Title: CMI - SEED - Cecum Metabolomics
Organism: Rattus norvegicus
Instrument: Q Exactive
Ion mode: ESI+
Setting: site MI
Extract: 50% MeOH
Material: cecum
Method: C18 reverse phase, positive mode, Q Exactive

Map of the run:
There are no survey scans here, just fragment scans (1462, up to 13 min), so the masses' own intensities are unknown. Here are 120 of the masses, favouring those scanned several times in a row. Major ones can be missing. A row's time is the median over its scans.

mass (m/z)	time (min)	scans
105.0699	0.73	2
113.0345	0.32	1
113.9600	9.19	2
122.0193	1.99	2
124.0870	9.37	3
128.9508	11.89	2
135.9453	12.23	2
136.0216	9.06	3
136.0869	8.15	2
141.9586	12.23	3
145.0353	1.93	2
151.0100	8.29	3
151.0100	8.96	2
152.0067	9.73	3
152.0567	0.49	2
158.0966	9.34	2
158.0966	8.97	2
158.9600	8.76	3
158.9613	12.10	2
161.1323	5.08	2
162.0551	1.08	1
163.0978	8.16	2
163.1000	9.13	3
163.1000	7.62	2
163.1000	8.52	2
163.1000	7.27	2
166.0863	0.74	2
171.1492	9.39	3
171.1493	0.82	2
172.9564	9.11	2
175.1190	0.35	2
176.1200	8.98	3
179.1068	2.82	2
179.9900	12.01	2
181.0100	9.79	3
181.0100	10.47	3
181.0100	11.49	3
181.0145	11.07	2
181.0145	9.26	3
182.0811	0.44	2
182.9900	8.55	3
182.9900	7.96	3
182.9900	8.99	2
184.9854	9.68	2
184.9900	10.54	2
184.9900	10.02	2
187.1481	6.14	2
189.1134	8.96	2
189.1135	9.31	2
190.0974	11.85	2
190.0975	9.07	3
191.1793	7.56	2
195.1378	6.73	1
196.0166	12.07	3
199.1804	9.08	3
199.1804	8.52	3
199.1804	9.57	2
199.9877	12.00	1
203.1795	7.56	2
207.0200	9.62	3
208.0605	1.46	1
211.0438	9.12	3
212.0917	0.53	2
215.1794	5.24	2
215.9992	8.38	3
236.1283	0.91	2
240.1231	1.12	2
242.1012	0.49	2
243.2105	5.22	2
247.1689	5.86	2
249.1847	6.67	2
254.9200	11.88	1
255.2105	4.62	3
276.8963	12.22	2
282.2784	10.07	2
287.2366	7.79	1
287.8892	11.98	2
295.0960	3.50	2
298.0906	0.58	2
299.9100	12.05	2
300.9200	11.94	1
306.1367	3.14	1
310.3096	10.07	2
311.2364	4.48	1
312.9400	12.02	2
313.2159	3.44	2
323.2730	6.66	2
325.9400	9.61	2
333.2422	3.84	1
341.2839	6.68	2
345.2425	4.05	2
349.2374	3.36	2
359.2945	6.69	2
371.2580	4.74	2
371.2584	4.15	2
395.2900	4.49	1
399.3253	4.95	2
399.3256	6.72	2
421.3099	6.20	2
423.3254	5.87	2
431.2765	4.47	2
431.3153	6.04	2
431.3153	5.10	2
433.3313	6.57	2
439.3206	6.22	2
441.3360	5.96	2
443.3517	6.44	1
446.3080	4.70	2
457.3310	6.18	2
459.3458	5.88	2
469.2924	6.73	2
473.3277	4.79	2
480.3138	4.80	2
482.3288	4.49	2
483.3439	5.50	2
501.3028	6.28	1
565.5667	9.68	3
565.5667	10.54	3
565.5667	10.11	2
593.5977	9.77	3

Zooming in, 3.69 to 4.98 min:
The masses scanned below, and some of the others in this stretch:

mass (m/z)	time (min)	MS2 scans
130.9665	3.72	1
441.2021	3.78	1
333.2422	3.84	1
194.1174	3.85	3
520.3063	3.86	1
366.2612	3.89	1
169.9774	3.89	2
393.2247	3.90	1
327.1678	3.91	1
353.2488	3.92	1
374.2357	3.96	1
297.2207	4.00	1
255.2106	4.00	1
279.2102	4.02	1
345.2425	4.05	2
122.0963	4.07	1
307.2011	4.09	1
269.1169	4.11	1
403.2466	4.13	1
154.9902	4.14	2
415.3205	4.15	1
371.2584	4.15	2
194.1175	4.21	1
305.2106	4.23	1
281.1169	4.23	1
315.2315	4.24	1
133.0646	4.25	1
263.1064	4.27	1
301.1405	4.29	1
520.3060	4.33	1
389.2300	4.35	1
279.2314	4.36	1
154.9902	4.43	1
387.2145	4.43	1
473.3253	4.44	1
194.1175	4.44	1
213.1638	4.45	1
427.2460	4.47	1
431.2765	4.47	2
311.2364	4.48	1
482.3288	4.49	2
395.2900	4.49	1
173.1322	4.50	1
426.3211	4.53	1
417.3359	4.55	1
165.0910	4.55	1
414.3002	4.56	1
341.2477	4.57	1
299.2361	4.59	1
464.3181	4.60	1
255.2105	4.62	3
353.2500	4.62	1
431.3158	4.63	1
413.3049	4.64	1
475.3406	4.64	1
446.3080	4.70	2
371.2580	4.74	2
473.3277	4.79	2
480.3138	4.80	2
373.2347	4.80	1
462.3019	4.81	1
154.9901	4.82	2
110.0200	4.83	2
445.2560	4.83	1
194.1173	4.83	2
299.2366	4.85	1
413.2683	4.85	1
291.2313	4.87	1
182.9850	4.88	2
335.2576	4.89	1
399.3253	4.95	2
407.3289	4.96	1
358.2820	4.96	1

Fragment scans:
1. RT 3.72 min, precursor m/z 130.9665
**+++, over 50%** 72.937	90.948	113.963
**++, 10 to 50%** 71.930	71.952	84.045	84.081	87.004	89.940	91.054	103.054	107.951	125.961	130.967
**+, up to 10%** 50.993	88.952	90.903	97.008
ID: Reads as inorganic or metal-containing ion. Confidence 0.80.

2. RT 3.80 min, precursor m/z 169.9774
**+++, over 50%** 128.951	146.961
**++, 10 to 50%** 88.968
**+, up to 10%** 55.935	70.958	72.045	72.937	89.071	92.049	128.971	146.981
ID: Reads as inorganic or metal-containing ion. Confidence 0.80.

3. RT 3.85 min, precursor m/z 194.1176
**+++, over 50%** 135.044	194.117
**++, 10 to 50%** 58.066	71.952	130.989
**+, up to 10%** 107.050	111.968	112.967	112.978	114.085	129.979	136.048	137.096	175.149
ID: Likely formula C11H16NO2 ([M]+, ion C11H16NO2+). Confidence 0.81.
Chance of each structure for C11H16NO2 [M]+: (4-carboxyphenyl)methyl-trimethylazanium, C[N+](C)(C)Cc1ccc(C(=O)O)cc1, p=48% | (3-carboxyphenyl)methyl-trimethylazanium, C[N+](C)(C)Cc1cccc(C(=O)O)c1, p=3% | none of these, p=49%
Peak assignments: 58.066 C3H8N+ | 135.044 C8H7O2+ | 194.117 C11H16NO2+ (precursor)

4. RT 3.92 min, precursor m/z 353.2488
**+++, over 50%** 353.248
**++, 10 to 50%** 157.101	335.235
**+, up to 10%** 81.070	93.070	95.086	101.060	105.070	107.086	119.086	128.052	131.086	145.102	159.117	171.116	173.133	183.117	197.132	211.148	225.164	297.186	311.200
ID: Composition C24H33O2+; not identified further. Confidence 0.99. Likely class: Steroids and steroid derivatives.
Peak assignments: 81.070 C6H9+ | 93.070 C7H9+ | 95.086 C7H11+ | 101.060 C5H9O2+ | 105.070 C8H9+ | 107.086 C8H11+ | 119.086 C9H11+ | 131.086 C10H11+ | 145.102 C11H13+ | 157.101 C12H13+ | 159.117 C12H15+ | 171.116 C13H15+ | 173.133 C13H17+ | 183.117 C14H15+ | 197.132 C15H17+ | 211.148 C16H19+ | 225.164 C17H21+ | 297.186 C20H25O2+ | 311.200 C21H27O2+ | 353.248 C24H33O2+ (precursor)

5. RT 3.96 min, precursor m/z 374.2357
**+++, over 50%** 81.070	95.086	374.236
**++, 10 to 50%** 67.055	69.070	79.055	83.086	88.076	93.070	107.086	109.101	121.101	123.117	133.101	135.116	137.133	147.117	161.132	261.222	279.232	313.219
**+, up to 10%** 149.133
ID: Ion C19H36NO4S+; neutral C19H35NO4S, RDBE 3; structure open.
Peak assignments: 67.055 C5H7+ | 69.070 C5H9+ | 79.055 C6H7+ | 81.070 C6H9+ | 83.086 C6H11+ | 88.076 C4H10NO+ | 93.070 C7H9+ | 95.086 C7H11+ | 107.086 C8H11+ | 109.101 C8H13+ | 121.101 C9H13+ | 123.117 C9H15+ | 133.101 C10H13+ | 135.116 C10H15+ | 137.133 C10H17+ | 147.117 C11H15+ | 149.133 C11H17+ | 161.132 C12H17+ | 261.222 C18H29O+ | 279.232 C18H31O2+ | 313.219 C18H33O2S+ | 374.236 C19H36NO4S+ (precursor)

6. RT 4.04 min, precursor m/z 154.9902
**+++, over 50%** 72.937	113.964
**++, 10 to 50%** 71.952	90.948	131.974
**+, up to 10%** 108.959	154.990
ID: Reads as inorganic or metal-containing ion. Confidence 0.80.

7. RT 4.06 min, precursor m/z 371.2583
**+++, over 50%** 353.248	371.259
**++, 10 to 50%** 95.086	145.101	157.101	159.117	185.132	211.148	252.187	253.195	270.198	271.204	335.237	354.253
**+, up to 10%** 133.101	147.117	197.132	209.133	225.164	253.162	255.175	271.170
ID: Level 3: related to the [M+H-2H2O]+ ion of a known compound, CC(CCC(=O)O)C1C(O)CC2C3C(O)CC4CC(O)CCC4(C)C3CCC21C, with -H2 (-2.0157 Da). Ion formula C24H35O3+. The link is tentative.
Peak assignments: 95.086 C7H11+ | 133.101 C10H13+ | 145.101 C11H13+ | 147.117 C11H15+ | 157.101 C12H13+ | 159.117 C12H15+ | 185.132 C14H17+ | 197.132 C15H17+ | 209.133 C16H17+ | 211.148 C16H19+ | 225.164 C17H21+ | 252.187 C19H24+• | 253.195 C19H25+ | 271.170 C18H23O2+ | 335.237 C24H31O+ | 353.248 C24H33O2+ | 371.259 C24H35O3+ (precursor)

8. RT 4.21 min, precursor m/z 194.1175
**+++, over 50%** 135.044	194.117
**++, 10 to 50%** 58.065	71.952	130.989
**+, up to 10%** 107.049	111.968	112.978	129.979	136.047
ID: Likely formula C11H16NO2 ([M]+, ion C11H16NO2+). Confidence 0.81.
Chance of each structure for C11H16NO2 [M]+: (4-carboxyphenyl)methyl-trimethylazanium, C[N+](C)(C)Cc1ccc(C(=O)O)cc1, p=48% | (3-carboxyphenyl)methyl-trimethylazanium, C[N+](C)(C)Cc1cccc(C(=O)O)c1, p=3% | none of these, p=49%
Peak assignments: 58.065 C3H8N+ | 107.049 C7H7O+ | 135.044 C8H7O2+ | 194.117 C11H16NO2+ (precursor)

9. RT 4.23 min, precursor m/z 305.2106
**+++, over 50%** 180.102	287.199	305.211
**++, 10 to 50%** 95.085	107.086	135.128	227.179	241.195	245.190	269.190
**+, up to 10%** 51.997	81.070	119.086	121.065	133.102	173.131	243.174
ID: Likely formula C19H28O3 ([M+H]+, ion C19H29O3+). Confidence 0.91.
Peak assignments: 81.070 C6H9+ | 95.085 C7H11+ | 107.086 C8H11+ | 119.086 C9H11+ | 121.065 C8H9O+ | 133.102 C10H13+ | 227.179 C17H23+ | 241.195 C18H25+ | 243.174 C17H23O+ | 245.190 C17H25O+ | 269.190 C19H25O+ | 287.199 C19H27O2+ | 305.211 C19H29O3+ (precursor)

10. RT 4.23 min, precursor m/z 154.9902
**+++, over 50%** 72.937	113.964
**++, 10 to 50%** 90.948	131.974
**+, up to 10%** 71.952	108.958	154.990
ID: Reads as inorganic or metal-containing ion. Confidence 0.80.

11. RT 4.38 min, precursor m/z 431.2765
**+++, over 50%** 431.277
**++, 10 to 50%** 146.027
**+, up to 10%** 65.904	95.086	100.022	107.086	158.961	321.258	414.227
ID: Ion formula probably C24H40NaO5+. This scan alone may not settle the call.

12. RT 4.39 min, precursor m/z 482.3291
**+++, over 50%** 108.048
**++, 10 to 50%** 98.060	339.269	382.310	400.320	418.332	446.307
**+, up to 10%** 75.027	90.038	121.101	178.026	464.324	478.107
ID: Tentatively CC(CCC(=O)NCCS(C)=O)C1CCC2C3C(O)CC4CC(O)CCC4(C)C3CCC12C or a related isomer (C27H47NO4S, [M+H]+). Confidence 0.50. Likely class: Steroids and steroid derivatives.
Chance of each structure for C27H47NO4S [M+H]+: CC(CCC(=O)NCCS(C)=O)C1CCC2C3C(O)CC4CC(O)CCC4(C)C3CCC12C, p=22% | CC(CCC(=O)NCCS(C)=O)C1CCC2C3CCC4CC(O)CCC4(C)C3CC(O)C12C, p=15% | CC(CCC(=O)NCCS(C)=O)C1CCC2C3CC(O)C4CC(O)CCC4(C)C3CCC12C (in silico), p=4% | none of these, p=59%
Peak assignments: 75.027 C3H7S+ | 90.038 C3H8NS+ | 98.060 C5H8NO+ | 108.048 C3H10NOS+ | 121.101 C9H13+ | 339.269 C24H35O+ | 382.310 C26H40NO+ | 400.320 C26H42NO2+ | 418.332 C26H44NO3+ | 446.307 C27H44NO2S+

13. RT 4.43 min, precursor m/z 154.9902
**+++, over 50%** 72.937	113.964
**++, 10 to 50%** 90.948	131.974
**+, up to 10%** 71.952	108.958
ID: Reads as inorganic or metal-containing ion. Confidence 0.80.

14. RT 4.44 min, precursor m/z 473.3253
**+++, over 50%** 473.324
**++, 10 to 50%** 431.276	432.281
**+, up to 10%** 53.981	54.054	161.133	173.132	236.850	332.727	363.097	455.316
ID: Ion formula probably C27H46NaO5+. This scan alone may not settle the call.

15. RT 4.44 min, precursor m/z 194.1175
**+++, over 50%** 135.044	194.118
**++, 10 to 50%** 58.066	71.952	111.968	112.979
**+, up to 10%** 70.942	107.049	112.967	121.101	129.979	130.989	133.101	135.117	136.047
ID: Likely formula C11H16NO2 ([M]+, ion C11H16NO2+). Confidence 0.81.
Chance of each structure for C11H16NO2 [M]+: (4-carboxyphenyl)methyl-trimethylazanium, C[N+](C)(C)Cc1ccc(C(=O)O)cc1, p=48% | (3-carboxyphenyl)methyl-trimethylazanium, C[N+](C)(C)Cc1cccc(C(=O)O)c1, p=3% | none of these, p=49%
Peak assignments: 58.066 C3H8N+ | 133.101 C10H13+ | 135.044 C8H7O2+ | 194.118 C11H16NO2+ (precursor)

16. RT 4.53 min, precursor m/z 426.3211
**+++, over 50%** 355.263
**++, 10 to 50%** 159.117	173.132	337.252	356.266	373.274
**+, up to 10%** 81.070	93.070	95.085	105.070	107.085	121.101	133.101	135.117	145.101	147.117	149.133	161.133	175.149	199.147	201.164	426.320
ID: Formula C24H40O5, ion [M+NH4]+. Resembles cholic acid (CC(CCC(=O)O)C1CCC2C3C(O)CC4CC(O)CCC4(C)C3CC(O)C12C) but not peak for peak; possibly an isomer. Belongs to Steroids and steroid derivatives.
Peak assignments: 81.070 C6H9+ | 93.070 C7H9+ | 95.085 C7H11+ | 105.070 C8H9+ | 107.085 C8H11+ | 121.101 C9H13+ | 133.101 C10H13+ | 135.117 C10H15+ | 145.101 C11H13+ | 147.117 C11H15+ | 149.133 C11H17+ | 159.117 C12H15+ | 161.133 C12H17+ | 173.132 C13H17+ | 175.149 C13H19+ | 199.147 C15H19+ | 201.164 C15H21+ | 337.252 C24H33O+ | 355.263 C24H35O2+ | 373.274 C24H37O3+ | 426.320 C24H44NO5+ (precursor)

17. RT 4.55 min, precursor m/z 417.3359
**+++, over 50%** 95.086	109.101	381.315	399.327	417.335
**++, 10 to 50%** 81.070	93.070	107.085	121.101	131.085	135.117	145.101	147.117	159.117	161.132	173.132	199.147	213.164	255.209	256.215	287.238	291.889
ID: Composition C27H45O3+; not identified further. Confidence 1.00. Likely class: Steroids and steroid derivatives.
Peak assignments: 81.070 C6H9+ | 93.070 C7H9+ | 95.086 C7H11+ | 107.085 C8H11+ | 109.101 C8H13+ | 121.101 C9H13+ | 131.085 C10H11+ | 135.117 C10H15+ | 145.101 C11H13+ | 147.117 C11H15+ | 159.117 C12H15+ | 161.132 C12H17+ | 173.132 C13H17+ | 213.164 C16H21+ | 287.238 C20H31O+ | 381.315 C27H41O+ | 399.327 C27H43O2+ | 417.335 C27H45O3+ (precursor)

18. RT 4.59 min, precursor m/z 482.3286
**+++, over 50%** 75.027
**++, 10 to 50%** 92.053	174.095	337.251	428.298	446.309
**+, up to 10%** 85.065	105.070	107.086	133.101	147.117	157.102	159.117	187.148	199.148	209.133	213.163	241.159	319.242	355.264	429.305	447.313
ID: Likely formula C27H47NO4S ([M+H]+, ion C27H48NO4S+). Confidence 0.94. Likely class: Steroids and steroid derivatives.
Chance of each structure for C27H47NO4S [M+H]+: CSCCNC(=O)CCC(C)C1CCC2C3C(O)CC4CC(O)CCC4(C)C3CC(O)C12C, p=45% | CSCCNC(=O)CCC(C)C1CCC2C3C(O)C(O)C4CC(O)CCC4(C)C3CCC12C, p=14% | CSCCNC(=O)CCC(C)C1C(O)CC2C3C(O)CC4CC(O)CCC4(C)C3CCC21C (in silico), p=3% | none of these, p=38%
Peak assignments: 75.027 C3H7S+ | 92.053 C3H10NS+ | 107.086 C8H11+ | 133.101 C10H13+ | 159.117 C12H15+ | 174.095 C8H16NOS+ | 199.148 C15H19+ | 213.163 C16H21+ | 319.242 C24H31+ | 337.251 C24H33O+ | 428.298 C27H42NOS+ | 446.309 C27H44NO2S+

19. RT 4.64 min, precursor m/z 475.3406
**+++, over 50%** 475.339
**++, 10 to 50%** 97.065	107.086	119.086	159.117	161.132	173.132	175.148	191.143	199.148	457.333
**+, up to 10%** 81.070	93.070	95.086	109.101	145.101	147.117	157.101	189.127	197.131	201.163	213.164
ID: Ion formula probably C29H47O5+. Another ion of the same compound would help confirm this. Confidence 0.76.
Peak assignments: 81.070 C6H9+ | 93.070 C7H9+ | 95.086 C7H11+ | 97.065 C6H9O+ | 107.086 C8H11+ | 109.101 C8H13+ | 119.086 C9H11+ | 145.101 C11H13+ | 147.117 C11H15+ | 157.101 C12H13+ | 159.117 C12H15+ | 161.132 C12H17+ | 173.132 C13H17+ | 175.148 C13H19+ | 189.127 C13H17O+ | 191.143 C13H19O+ | 199.148 C15H19+ | 201.163 C15H21+ | 213.164 C16H21+ | 457.333 C29H45O4+ | 475.339 C29H47O5+ (precursor)

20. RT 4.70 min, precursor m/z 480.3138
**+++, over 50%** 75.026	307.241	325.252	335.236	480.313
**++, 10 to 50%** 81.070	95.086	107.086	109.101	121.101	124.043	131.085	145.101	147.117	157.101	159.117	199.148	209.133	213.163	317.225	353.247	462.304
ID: Likely formula C27H45NO4S ([M+H]+, ion C27H46NO4S+). Confidence 0.95. Likely class: Steroids and steroid derivatives.
Chance of each structure for C27H45NO4S [M+H]+: CSCCNC(=O)C=CC(C)C1CCC2C3C(O)C(O)C4CC(O)CCC4(C)C3CCC12C (in silico), p=11% | CSCCNC(=O)CC=C(C)C1CCC2C3C(O)CC4CC(O)CCC4(C)C3CC(O)C12C (in silico), p=4% | none of these, p=85%
Peak assignments: 75.026 C3H7S+ | 81.070 C6H9+ | 95.086 C7H11+ | 107.086 C8H11+ | 109.101 C8H13+ | 121.101 C9H13+ | 124.043 C3H10NO2S+ | 131.085 C10H11+ | 145.101 C11H13+ | 147.117 C11H15+ | 157.101 C12H13+ | 159.117 C12H15+ | 199.148 C15H19+ | 209.133 C16H17+ | 213.163 C16H21+ | 317.225 C24H29+ | 325.252 C23H33O+ | 335.236 C24H31O+ | 353.247 C24H33O2+ | 462.304 C27H44NO3S+ | 480.313 C27H46NO4S+ (precursor)

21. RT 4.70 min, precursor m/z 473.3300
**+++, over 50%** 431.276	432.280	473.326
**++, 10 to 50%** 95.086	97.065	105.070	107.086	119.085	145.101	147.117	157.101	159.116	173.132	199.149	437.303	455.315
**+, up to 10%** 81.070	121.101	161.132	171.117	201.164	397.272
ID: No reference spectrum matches. Formula: undetermined. Small ions: 173.132 C13H17+, 171.117 C13H15+, 161.132 C12H17+, 159.116 C12H15+, 157.101 C12H13+, 147.117 C11H15+, 145.101 C11H13+, 121.101 C9H13+, 119.085 C9H11+, 107.086 C8H11+, 105.070 C8H9+, 97.065 C6H9O+, 95.086 C7H11+, 81.070 C6H9+.

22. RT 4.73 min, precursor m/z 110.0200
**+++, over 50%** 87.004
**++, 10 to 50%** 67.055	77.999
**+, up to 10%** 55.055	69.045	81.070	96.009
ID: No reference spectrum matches. Formula: undetermined.

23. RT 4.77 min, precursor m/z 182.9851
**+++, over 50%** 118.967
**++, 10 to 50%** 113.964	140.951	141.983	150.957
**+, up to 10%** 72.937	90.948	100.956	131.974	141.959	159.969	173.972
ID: Reads as inorganic or metal-containing ion. Confidence 0.80.

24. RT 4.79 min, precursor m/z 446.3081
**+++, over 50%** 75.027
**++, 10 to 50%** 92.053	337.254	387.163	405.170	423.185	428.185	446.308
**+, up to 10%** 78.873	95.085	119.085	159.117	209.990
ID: Ion formula probably C27H44NO2S+. This scan alone may not settle the call. Confidence 0.70.
Chance of each structure: CSCCNC(=O)CCC(C)C1CCC2C3C(O)C(O)C4CC(O)CCC4(C)C3CCC12C as [M+H-2H2O]+, p=11% | CSCCNC(=O)CCC(C)C1CCC2C3C(O)CC4CC(=O)CCC4(C)C3CCC12C as [M+H-H2O]+ (in silico), p=4% | none of these, p=85%
Peak assignments: 75.027 C3H7S+ | 92.053 C3H10NS+ | 95.085 C7H11+ | 119.085 C9H11+ | 159.117 C12H15+ | 337.254 C24H33O+ | 446.308 C27H44NO2S+ (precursor)

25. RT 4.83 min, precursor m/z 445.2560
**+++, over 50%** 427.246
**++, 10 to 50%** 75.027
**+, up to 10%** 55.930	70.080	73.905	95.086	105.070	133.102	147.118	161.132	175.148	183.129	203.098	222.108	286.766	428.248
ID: Likely formula C24H38O6 ([M+Na]+, ion C24H38NaO6+). Confidence 0.92.
Peak assignments: 95.086 C7H11+ | 105.070 C8H9+ | 133.102 C10H13+ | 161.132 C12H17+ | 175.148 C13H19+ | 427.246 C24H36NaO5+

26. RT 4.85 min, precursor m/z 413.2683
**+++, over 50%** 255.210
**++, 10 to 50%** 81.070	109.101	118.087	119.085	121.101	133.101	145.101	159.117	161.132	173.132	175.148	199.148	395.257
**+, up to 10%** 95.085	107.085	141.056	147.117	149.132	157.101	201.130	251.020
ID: Composition C26H37O4+; not identified further. Confidence 0.97. Likely class: Steroids and steroid derivatives.
Peak assignments: 81.070 C6H9+ | 95.085 C7H11+ | 107.085 C8H11+ | 109.101 C8H13+ | 119.085 C9H11+ | 121.101 C9H13+ | 133.101 C10H13+ | 145.101 C11H13+ | 147.117 C11H15+ | 149.132 C11H17+ | 157.101 C12H13+ | 159.117 C12H15+ | 161.132 C12H17+ | 173.132 C13H17+ | 175.148 C13H19+ | 199.148 C15H19+ | 255.210 C19H27+ | 395.257 C26H35O3+

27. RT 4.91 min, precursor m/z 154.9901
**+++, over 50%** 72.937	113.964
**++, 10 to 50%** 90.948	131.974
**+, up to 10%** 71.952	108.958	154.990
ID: Reads as inorganic or metal-containing ion. Confidence 0.80.

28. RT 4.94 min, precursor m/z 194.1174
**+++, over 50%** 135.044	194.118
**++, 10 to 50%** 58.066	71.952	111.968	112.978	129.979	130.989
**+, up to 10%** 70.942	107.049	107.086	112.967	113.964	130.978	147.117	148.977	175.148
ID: Likely formula C11H16NO2 ([M]+, ion C11H16NO2+).

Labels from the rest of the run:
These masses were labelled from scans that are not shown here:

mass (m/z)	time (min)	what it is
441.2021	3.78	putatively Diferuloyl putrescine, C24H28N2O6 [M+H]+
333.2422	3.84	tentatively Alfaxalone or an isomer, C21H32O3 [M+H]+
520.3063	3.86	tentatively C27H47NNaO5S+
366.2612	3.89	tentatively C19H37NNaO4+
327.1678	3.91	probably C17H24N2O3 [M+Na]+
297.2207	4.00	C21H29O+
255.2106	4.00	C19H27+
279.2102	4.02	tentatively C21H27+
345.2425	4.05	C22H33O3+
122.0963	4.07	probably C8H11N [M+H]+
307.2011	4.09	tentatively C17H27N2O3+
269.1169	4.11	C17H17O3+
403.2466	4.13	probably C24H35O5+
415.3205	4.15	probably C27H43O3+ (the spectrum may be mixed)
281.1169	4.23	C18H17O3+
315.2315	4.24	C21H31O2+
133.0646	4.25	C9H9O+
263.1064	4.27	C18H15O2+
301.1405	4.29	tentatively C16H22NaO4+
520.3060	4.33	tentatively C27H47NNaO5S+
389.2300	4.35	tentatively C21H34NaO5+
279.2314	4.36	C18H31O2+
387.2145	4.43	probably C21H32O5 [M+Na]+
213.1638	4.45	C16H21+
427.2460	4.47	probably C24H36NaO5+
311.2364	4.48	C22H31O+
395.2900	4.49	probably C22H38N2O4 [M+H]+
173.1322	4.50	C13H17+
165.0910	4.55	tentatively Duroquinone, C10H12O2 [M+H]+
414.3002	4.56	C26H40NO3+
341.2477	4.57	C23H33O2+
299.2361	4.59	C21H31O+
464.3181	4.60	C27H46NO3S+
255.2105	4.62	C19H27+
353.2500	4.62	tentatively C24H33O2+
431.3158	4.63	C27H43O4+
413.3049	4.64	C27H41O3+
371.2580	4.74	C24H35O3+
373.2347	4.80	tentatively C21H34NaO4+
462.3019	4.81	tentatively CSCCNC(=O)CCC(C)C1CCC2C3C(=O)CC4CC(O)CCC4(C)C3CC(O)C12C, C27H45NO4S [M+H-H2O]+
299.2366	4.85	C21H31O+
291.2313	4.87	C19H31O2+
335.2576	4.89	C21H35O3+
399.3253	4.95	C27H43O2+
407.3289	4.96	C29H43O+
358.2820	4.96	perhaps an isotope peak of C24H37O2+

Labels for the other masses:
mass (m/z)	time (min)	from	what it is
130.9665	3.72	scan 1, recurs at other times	probably an inorganic or metal-containing ion (perhaps background, or a peak's tail)
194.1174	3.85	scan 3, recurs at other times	probably C11H16NO2 [M]+ (perhaps background, or a peak's tail)
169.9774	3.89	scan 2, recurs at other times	probably an inorganic or metal-containing ion (perhaps background, or a peak's tail)
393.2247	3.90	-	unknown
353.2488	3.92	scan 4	C24H33O2+
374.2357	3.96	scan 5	C19H36NO4S+
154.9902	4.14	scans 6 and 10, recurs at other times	probably an inorganic or metal-containing ion (perhaps background, or a peak's tail)
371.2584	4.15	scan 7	C24H35O3+
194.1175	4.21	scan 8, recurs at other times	probably C11H16NO2 [M]+ (perhaps background, or a peak's tail)
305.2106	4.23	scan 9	probably C19H28O3 [M+H]+
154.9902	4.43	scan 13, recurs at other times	probably an inorganic or metal-containing ion (perhaps background, or a peak's tail)
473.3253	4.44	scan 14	tentatively C27H46NaO5+
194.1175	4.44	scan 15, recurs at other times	probably C11H16NO2 [M]+ (perhaps background, or a peak's tail)
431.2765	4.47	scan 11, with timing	probably [M+Na]+ of the molecule that gives 426.3211 (tentatively cholic acid or an isomer)
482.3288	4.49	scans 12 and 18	tentatively CC(CCC(=O)NCCS(C)=O)C1CCC2C3C(O)CC4CC(O)CCC4(C)C3CCC12C or an isomer, C27H47NO4S [M+H]+
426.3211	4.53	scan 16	tentatively cholic acid or an isomer, C24H40O5 [M+NH4]+
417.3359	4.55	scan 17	C27H45O3+
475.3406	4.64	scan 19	tentatively C29H47O5+
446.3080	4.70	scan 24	tentatively C27H44NO2S+
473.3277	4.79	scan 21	unknown
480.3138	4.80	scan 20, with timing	probably [M+H]+ of the molecule that gives 462.3019 (C27H45NO4S)
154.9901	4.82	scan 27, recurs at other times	probably an inorganic or metal-containing ion (perhaps background, or a peak's tail)
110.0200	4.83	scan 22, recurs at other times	unknown (perhaps background, or a peak's tail)
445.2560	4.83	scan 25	probably C24H38O6 [M+Na]+
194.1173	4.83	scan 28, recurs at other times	probably C11H16NO2 [M]+ (perhaps background, or a peak's tail)
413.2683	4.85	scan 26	C26H37O4+
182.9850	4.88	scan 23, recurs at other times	probably an inorganic or metal-containing ion (perhaps background, or a peak's tail)

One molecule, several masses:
- At 4.53 min, 2 masses probably come from one molecule, tentatively cholic acid or an isomer (C24H40O5): 426.3211 [M+NH4]+ and 431.2765 [M+Na]+.
- At 4.81 min, 2 masses probably come from one molecule, tentatively CSCCNC(=O)CCC(C)C1CCC2C3C(=O)CC4CC(O)CCC4(C)C3CC(O)C12C (C27H45NO4S): 462.3019 [M+H-H2O]+ and 480.3138 [M+H]+.